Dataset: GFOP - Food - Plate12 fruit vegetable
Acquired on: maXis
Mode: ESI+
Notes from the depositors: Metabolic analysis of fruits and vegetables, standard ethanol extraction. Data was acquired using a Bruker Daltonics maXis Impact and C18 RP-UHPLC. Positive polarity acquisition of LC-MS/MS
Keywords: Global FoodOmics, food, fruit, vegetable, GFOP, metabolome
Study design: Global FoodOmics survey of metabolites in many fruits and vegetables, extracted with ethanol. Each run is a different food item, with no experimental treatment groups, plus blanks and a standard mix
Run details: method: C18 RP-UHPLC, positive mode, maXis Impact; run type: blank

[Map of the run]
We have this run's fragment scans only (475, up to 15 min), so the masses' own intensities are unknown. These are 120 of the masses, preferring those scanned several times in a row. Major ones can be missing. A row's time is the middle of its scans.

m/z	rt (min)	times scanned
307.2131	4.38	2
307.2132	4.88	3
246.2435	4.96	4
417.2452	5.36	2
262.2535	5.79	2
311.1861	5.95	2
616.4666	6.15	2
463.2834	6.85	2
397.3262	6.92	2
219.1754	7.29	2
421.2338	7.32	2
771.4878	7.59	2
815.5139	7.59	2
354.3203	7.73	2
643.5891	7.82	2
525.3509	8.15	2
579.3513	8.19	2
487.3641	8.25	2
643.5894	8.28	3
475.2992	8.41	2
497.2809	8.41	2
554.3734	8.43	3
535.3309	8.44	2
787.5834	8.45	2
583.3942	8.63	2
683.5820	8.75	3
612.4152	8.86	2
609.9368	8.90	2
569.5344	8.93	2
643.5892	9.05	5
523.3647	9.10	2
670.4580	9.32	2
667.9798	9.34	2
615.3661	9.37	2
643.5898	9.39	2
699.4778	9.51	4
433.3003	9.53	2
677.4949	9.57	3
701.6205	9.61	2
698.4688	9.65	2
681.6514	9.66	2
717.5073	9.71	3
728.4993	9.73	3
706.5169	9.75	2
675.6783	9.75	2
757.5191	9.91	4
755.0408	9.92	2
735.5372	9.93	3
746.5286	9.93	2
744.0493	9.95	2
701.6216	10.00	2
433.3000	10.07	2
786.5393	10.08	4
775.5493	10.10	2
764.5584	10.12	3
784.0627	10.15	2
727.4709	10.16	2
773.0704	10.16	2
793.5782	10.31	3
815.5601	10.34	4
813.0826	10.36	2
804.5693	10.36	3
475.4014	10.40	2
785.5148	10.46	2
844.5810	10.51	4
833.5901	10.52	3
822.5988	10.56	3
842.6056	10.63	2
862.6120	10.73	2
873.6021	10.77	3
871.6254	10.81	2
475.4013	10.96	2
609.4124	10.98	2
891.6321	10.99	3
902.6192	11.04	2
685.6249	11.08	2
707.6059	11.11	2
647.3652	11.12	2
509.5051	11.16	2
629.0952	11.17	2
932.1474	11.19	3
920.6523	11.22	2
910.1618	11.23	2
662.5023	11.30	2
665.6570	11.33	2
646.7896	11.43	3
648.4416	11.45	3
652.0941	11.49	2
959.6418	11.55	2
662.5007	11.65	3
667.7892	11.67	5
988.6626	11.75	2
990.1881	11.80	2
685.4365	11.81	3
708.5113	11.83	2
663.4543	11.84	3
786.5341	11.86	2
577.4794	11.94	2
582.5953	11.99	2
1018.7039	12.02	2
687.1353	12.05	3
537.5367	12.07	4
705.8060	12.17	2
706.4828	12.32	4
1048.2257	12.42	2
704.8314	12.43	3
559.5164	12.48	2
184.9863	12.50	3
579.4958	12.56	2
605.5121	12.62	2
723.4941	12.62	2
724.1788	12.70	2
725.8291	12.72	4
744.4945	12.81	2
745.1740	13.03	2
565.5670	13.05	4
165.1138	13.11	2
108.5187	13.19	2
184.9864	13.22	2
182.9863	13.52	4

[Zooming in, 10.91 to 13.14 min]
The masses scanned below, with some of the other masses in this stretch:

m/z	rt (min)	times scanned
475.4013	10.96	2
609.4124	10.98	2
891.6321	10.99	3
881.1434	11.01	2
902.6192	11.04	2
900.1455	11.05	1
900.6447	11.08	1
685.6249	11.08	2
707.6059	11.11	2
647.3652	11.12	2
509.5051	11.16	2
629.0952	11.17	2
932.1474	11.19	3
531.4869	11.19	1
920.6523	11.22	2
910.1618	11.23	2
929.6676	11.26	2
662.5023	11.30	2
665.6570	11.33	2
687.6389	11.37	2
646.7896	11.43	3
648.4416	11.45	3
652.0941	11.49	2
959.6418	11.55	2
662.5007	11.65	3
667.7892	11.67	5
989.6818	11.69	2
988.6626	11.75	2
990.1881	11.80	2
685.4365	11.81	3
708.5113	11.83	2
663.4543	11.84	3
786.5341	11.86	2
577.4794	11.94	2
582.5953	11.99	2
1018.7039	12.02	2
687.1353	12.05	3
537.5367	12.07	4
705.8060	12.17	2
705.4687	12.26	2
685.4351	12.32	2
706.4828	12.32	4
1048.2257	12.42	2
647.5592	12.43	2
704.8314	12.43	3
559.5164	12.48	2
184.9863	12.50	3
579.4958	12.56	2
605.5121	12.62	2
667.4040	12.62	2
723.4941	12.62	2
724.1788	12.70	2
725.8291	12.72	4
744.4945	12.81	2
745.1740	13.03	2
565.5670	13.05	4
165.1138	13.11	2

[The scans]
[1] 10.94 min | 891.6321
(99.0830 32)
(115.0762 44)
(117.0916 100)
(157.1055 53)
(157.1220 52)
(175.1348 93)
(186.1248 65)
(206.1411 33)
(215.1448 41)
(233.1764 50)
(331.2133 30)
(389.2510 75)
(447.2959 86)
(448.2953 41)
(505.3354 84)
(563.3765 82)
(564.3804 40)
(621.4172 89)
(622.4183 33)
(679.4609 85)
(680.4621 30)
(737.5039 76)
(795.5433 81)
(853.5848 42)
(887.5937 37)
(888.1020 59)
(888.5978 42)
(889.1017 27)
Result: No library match. No formula scored well. By mass alone: 117.0916 C6H13O2+, 115.0762 C6H11O2+.

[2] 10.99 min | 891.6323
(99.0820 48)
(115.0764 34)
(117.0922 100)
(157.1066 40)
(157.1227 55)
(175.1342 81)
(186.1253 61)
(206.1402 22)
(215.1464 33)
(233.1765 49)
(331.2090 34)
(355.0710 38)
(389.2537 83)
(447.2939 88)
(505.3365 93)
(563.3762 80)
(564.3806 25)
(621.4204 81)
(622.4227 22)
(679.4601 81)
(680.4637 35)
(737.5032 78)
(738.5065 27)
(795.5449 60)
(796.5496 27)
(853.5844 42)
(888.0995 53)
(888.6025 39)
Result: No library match. No formula scored well. By mass alone: 157.1227 C9H17O2+, 115.0764 C6H11O2+.

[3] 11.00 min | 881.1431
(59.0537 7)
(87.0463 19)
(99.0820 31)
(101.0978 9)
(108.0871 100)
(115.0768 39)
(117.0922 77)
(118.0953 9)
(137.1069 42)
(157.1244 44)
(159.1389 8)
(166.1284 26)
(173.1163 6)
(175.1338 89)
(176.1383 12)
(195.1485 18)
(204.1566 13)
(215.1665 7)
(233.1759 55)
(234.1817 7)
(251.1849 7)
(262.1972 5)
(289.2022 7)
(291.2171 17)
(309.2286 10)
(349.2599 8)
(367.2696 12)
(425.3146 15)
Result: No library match. No formula scored well. By mass alone: 159.1389 C9H19O2+, 137.1069 C8H13N2+.

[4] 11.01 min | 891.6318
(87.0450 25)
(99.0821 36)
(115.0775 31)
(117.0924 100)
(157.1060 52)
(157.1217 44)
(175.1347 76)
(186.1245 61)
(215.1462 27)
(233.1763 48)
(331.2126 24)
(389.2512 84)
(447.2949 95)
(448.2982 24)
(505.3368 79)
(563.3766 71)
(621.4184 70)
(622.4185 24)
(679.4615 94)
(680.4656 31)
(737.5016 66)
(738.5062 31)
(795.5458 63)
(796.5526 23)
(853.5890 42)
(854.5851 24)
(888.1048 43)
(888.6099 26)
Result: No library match. No formula scored well. By mass alone: 87.0450 C4H7O2+.

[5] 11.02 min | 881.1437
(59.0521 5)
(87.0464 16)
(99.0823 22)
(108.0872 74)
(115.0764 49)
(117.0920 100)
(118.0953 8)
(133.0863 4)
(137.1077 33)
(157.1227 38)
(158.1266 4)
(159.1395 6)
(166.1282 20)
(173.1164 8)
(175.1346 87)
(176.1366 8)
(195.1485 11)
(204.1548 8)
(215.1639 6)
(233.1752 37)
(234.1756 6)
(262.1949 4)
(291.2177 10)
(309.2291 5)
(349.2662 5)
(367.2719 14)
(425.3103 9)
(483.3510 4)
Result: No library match. No formula scored well. By mass alone: 157.1227 C9H17O2+, 137.1077 C8H13N2+, 117.0920 C6H13O2+, 115.0764 C6H11O2+.

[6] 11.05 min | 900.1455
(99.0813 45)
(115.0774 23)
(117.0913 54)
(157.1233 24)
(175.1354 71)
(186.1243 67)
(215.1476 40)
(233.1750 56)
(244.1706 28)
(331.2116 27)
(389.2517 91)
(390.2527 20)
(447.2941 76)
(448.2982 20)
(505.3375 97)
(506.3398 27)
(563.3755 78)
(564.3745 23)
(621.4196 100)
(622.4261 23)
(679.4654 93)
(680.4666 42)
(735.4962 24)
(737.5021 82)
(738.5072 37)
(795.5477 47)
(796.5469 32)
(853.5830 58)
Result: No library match. No formula scored well. By mass alone: 157.1233 C9H17O2+, 117.0913 C6H13O2+, 99.0813 C6H11O+.

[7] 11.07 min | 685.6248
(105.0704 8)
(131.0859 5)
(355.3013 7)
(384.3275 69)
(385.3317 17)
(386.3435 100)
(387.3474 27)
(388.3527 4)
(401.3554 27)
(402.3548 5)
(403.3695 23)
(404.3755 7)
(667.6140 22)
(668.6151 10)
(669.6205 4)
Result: Ion formula probably C44H81N2O3+.
Assigned peaks: 667.6140: C44H79N2O2+; 403.3695: C26H47N2O+; 386.3435: C26H44NO+; 384.3275: C26H42NO+; 355.3013: C25H39O+; 131.0859: C10H11+; 105.0704: C8H9+
Chance of each structure for C44H80N2O3 [M+H]+: CCCCCCCCCCCCCCCCCC(=O)NCc1cccc(CNC(=O)CCCCCCCCCCC(O)CCCCCC)c1, p=0.26; something else, p=0.74

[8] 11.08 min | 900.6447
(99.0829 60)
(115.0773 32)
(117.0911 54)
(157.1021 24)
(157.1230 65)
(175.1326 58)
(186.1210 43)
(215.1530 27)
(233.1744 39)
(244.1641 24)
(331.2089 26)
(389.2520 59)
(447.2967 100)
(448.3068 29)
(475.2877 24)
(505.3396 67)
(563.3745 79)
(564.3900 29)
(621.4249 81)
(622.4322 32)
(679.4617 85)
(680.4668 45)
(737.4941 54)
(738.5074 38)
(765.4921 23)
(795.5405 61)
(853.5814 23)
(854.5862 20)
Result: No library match. No formula scored well. By mass alone: 157.1230 C9H17O2+, 157.1021 C12H13+.

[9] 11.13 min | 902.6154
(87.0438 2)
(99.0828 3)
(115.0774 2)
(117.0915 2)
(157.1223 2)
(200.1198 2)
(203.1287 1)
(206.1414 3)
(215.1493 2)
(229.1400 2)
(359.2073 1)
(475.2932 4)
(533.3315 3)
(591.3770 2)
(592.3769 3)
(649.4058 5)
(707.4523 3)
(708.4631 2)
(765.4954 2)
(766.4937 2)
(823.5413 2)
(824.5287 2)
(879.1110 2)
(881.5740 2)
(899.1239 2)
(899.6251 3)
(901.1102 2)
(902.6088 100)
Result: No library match. No formula scored well. By mass alone: 117.0915 C6H13O2+, 87.0438 C4H7O2+.

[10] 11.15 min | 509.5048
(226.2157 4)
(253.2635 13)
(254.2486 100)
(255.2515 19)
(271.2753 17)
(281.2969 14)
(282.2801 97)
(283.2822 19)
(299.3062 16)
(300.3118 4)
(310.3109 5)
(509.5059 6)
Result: Tentatively N-[2-(tetradecanoylamino)ethyl]hexadecanamide, CCCCCCCCCCCCCCCC(=O)NCCNC(=O)CCCCCCCCCCCCC or a related isomer (C32H64N2O2, [M+H]+). Class: Fatty Acyls.
Assigned peaks: 509.5059: precursor; 310.3109: C20H40NO+; 299.3062: C18H39N2O+; 282.2801: C18H36NO+; 281.2969: C18H37N2+; 271.2753: C16H35N2O+; 254.2486: C16H32NO+; 253.2635: C16H33N2+; 226.2157: C14H28NO+

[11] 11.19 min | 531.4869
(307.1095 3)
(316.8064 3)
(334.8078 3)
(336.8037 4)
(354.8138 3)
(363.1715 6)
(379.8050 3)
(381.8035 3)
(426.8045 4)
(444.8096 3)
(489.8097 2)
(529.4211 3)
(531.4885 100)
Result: Elutes with scan 10, and together they fit one molecule, C32H64N2O2, as [M+H]+ there and [M+Na]+ here. That would make the ion C32H64N2NaO2+.

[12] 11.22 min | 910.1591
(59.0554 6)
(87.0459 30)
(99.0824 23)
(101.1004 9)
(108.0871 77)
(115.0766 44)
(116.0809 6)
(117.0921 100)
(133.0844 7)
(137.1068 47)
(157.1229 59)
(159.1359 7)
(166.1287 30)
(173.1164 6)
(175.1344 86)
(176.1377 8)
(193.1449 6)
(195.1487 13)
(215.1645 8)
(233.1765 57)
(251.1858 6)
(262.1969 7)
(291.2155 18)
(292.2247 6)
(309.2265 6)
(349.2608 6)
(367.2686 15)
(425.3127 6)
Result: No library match. No formula scored well. By mass alone: 157.1229 C9H17O2+, 137.1068 C8H13N2+.

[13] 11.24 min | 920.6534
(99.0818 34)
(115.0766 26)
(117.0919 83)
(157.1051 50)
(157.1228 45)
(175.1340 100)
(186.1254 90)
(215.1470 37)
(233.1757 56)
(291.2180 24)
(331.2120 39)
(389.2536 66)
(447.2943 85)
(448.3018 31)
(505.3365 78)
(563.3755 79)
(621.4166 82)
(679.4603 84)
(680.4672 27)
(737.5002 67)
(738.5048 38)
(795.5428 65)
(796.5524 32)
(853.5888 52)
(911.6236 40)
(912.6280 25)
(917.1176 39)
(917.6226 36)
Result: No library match. No formula scored well. By mass alone: 157.1228 C9H17O2+, 117.0919 C6H13O2+.

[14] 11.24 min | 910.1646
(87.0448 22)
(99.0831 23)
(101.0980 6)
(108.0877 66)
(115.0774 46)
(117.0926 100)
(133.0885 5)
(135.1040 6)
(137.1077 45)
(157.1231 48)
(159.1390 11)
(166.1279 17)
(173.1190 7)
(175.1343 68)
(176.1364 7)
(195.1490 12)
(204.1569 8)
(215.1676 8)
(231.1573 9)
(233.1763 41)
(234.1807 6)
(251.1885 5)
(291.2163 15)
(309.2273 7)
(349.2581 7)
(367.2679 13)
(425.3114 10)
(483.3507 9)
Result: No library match. No formula scored well. By mass alone: 159.1390 C9H19O2+, 157.1231 C9H17O2+, 137.1077 C8H13N2+, 87.0448 C4H7O2+.

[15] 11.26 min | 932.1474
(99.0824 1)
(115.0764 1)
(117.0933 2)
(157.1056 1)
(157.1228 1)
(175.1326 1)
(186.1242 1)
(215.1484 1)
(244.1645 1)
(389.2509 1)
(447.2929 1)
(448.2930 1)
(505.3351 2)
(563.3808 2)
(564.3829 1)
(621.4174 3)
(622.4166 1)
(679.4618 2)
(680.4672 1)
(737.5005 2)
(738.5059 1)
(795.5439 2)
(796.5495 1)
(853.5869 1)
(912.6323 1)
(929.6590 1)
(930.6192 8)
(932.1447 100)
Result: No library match. No formula scored well. By mass alone: 157.1228 C9H17O2+, 115.0764 C6H11O2+.

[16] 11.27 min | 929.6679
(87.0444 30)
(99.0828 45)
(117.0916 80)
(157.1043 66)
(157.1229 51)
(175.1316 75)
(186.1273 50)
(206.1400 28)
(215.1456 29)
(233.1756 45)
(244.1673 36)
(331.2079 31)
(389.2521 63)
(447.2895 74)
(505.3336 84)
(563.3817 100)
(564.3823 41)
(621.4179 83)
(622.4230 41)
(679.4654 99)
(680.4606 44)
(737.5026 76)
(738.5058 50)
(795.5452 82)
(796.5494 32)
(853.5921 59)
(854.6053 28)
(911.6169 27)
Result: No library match. No formula scored well. By mass alone: 157.1229 C9H17O2+, 117.0916 C6H13O2+, 87.0444 C4H7O2+.

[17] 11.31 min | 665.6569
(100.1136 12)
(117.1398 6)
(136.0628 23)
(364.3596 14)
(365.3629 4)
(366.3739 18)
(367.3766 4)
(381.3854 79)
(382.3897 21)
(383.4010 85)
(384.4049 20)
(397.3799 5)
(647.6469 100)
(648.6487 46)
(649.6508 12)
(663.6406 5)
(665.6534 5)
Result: Ion C42H85N2O3+, likely [M+H]+ of C42H84N2O3; structure open. Class: Fatty Acyls.
Assigned peaks: 665.6534: precursor; 647.6469: C42H83N2O2+; 397.3799: C24H49N2O2+; 383.4010: C24H51N2O+; 381.3854: C24H49N2O+; 366.3739: C24H48NO+; 364.3596: C24H46NO+
Chance of each structure for C42H84N2O3 [M+H]+: CCCCCCCCCCCCCCCCCC(=O)NCCCCCCNC(=O)CCCCCCCCCCC(O)CCCCCC (in silico), p=0.19; something else, p=0.81

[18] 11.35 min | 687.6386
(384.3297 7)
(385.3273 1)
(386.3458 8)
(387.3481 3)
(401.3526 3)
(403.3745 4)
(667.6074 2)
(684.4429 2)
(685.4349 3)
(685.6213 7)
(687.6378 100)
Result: Comes out with scan 17, and the two masses fit one molecule, C42H84N2O3, as [M+H]+ there and [M+Na]+ here. The ion is then C42H84N2NaO3+.

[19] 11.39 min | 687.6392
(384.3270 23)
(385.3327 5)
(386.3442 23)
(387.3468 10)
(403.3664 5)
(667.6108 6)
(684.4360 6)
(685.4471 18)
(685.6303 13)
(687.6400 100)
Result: Comes out with scan 17, and together they fit one molecule, C42H84N2O3, as [M+H]+ there and [M+Na]+ here. That would make the ion C42H84N2NaO3+.

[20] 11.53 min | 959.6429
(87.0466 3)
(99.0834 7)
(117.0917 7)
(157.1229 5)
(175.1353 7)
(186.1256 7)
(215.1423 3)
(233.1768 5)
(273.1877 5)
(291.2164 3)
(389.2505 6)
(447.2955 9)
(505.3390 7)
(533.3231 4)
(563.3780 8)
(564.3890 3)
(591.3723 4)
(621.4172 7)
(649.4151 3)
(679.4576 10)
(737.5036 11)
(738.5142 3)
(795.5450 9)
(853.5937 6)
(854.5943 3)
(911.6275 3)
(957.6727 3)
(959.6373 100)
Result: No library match. No formula scored well. By mass alone: 157.1229 C9H17O2+, 117.0917 C6H13O2+.

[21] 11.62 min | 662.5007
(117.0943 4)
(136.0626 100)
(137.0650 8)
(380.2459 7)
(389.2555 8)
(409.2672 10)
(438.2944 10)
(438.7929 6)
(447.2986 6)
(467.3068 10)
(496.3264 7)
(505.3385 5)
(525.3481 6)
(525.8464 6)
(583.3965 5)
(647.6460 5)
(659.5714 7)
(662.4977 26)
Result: Ion formula probably C40H64N5O3+.
Assigned peaks: 662.4977: precursor; 496.3264: C28H42N5O3+; 447.2986: C29H39N2O2+; 389.2555: C21H33N4O3+; 136.0626: C5H6N5+
Chance of each structure for C40H63N5O3 [M+H]+: adenosylhopane, CC(CCC1OC(n2cnc3c(N)ncnc32)C(O)C1O)C1CCC2(C)C1CCC1(C)C2CCC2C3(C)CCCC(C)(C)C3CCC21C, p=0.39; CC(CCC1OC(n2cnc3c(N)ncnc32)C(O)C1O)C1CC2CCC3(C)C(CCC4C5(C)CCCC(C)(C)C5CCC43C)C2(C)C1, p=0.05; something else, p=0.56

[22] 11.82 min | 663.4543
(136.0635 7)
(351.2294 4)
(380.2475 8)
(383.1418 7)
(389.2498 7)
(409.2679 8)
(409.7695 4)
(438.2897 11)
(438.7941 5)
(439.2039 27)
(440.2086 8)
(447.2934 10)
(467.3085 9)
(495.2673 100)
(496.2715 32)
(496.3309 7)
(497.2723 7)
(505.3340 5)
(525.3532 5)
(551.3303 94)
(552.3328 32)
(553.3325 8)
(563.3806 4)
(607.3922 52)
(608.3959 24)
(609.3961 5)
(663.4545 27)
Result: Level 3: C42H63O4P | [M+H]+ | Tris(2,4-di-tert-butylphenyl)phosphate or isomer | CC(C)(C)c1ccc(OP(=O)(Oc2ccc(C(C)(C)C)cc2C(C)(C)C)Oc2ccc(C(C)(C)C)cc2C(C)(C)C)c(C(C)(C)C)c1. Class: Organic acids and derivatives > Organic phosphoric acids and derivatives.
Assigned peaks: 663.4545: precursor; 607.3922: C38H56O4P+; 551.3303: C34H48O4P+; 495.2673: C30H40O4P+; 439.2039: C26H32O4P+; 383.1418: C22H24O4P+

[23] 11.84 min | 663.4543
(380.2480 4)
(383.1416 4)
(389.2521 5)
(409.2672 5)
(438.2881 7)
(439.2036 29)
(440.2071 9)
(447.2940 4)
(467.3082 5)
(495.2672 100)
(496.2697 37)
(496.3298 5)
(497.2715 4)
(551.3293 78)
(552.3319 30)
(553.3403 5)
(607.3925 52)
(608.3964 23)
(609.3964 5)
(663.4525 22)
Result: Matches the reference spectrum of Tris(2,4-di-tert-butylphenyl)phosphate. Formula C42H63O4P, ion [M+H]+, structure CC(C)(C)c1ccc(OP(=O)(Oc2ccc(C(C)(C)C)cc2C(C)(C)C)Oc2ccc(C(C)(C)C)cc2C(C)(C)C)c(C(C)(C)C)c1. Stereochemistry is not determined. Class: Organic acids and derivatives > Organic phosphoric acids and derivatives.
Assigned peaks: 663.4525: precursor; 607.3925: C38H56O4P+; 551.3293: C34H48O4P+; 495.2672: C30H40O4P+; 439.2036: C26H32O4P+; 383.1416: C22H24O4P+

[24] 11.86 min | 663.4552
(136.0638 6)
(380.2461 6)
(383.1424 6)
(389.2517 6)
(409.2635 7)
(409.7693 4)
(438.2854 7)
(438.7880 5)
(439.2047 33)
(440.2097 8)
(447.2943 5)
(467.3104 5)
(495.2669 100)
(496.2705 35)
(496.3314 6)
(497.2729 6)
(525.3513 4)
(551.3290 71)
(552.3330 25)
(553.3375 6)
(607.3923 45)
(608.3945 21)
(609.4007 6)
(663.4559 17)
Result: Putatively Tris(2,4-di-tert-butylphenyl)phosphate (C42H63O4P, [M+H]+): CC(C)(C)c1ccc(OP(=O)(Oc2ccc(C(C)(C)C)cc2C(C)(C)C)Oc2ccc(C(C)(C)C)cc2C(C)(C)C)c(C(C)(C)C)c1. Belongs to Organic acids and derivatives / Organic phosphoric acids and derivatives.
Assigned peaks: 663.4559: precursor; 607.3923: C38H56O4P+; 551.3290: C34H48O4P+; 495.2669: C30H40O4P+; 439.2047: C26H32O4P+; 383.1424: C22H24O4P+

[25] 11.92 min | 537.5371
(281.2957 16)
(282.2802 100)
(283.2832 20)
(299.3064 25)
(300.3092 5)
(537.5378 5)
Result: Tentatively N-[2-(hexadecanoylamino)ethyl]hexadecanamide, CCCCCCCCCCCCCCCC(=O)NCCNC(=O)CCCCCCCCCCCCCCC or a related isomer (C34H68N2O2, [M+H]+). Class: Fatty Acyls.
Assigned peaks: 537.5378: precursor; 299.3064: C18H39N2O+; 282.2802: C18H36NO+; 281.2957: C18H37N2+

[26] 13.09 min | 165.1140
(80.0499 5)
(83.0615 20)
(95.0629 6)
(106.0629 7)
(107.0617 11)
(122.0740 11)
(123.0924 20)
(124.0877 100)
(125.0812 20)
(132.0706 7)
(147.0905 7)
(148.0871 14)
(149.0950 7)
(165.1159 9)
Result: The ion is C8H13N4+.
Assigned peaks: 148.0871: C8H10N3+; 125.0812: C5H9N4+; 124.0877: C6H10N3+; 123.0924: C7H11N2+; 80.0499: C5H6N+

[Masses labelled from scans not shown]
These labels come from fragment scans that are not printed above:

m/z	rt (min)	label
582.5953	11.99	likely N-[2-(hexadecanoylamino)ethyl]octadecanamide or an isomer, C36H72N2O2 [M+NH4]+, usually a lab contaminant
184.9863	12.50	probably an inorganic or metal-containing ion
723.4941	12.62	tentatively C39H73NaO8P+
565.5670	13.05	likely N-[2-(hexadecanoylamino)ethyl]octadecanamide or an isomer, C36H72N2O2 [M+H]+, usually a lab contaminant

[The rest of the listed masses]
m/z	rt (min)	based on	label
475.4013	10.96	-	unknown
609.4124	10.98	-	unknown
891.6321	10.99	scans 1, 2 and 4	unknown
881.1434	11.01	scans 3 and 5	unknown
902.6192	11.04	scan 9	unknown
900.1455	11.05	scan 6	unknown
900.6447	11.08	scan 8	unknown
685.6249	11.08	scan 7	tentatively C44H81N2O3+
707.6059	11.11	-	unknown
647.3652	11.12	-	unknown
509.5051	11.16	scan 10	tentatively N-[2-(tetradecanoylamino)ethyl]hexadecanamide or an isomer, C32H64N2O2 [M+H]+, usually a lab contaminant
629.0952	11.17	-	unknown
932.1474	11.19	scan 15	unknown
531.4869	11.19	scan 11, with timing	probably [M+Na]+ of the molecule that gives 509.5051 (C32H64N2O2), usually a lab contaminant
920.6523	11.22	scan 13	unknown
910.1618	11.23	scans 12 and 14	unknown
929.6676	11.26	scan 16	unknown
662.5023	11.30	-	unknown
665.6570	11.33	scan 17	probably C42H84N2O3 [M+H]+
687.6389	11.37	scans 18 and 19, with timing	probably [M+Na]+ of the molecule that gives 665.6570 (C42H84N2O3)
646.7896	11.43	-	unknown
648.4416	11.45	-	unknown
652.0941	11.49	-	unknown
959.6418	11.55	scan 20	unknown
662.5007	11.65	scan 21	tentatively C40H64N5O3+
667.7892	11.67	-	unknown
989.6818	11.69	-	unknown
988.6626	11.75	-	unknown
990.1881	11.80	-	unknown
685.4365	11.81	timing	probably [M+Na]+ of the molecule that gives 663.4543 (putatively Tris(2,4-di-tert-butylphenyl)phosphate), usually a lab contaminant
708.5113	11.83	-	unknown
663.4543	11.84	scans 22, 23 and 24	putatively Tris(2,4-di-tert-butylphenyl)phosphate, C42H63O4P [M+H]+, usually a lab contaminant
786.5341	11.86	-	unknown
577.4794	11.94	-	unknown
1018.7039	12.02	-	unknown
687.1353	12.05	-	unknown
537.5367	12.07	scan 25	tentatively N-[2-(hexadecanoylamino)ethyl]hexadecanamide or an isomer, C34H68N2O2 [M+H]+, usually a lab contaminant
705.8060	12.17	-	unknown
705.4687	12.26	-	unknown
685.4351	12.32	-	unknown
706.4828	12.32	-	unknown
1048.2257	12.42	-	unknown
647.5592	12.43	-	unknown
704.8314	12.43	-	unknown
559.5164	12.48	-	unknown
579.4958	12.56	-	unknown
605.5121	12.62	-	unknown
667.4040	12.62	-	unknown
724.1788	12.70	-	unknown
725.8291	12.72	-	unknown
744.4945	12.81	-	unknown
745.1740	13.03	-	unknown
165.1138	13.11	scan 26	C8H13N4+

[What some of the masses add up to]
- At 11.16 min, 2 masses probably come from one molecule, tentatively N-[2-(tetradecanoylamino)ethyl]hexadecanamide or an isomer (C32H64N2O2), usually a lab contaminant: 509.5051 [M+H]+ and 531.4869 [M+Na]+.
- At 11.33 min, 2 masses probably come from one molecule, C42H84N2O3: 665.6570 [M+H]+ and 687.6389 [M+Na]+.
- At 11.84 min, 2 masses probably come from one molecule, putatively Tris(2,4-di-tert-butylphenyl)phosphate (C42H63O4P), usually a lab contaminant: 663.4543 [M+H]+ and 685.4365 [M+Na]+.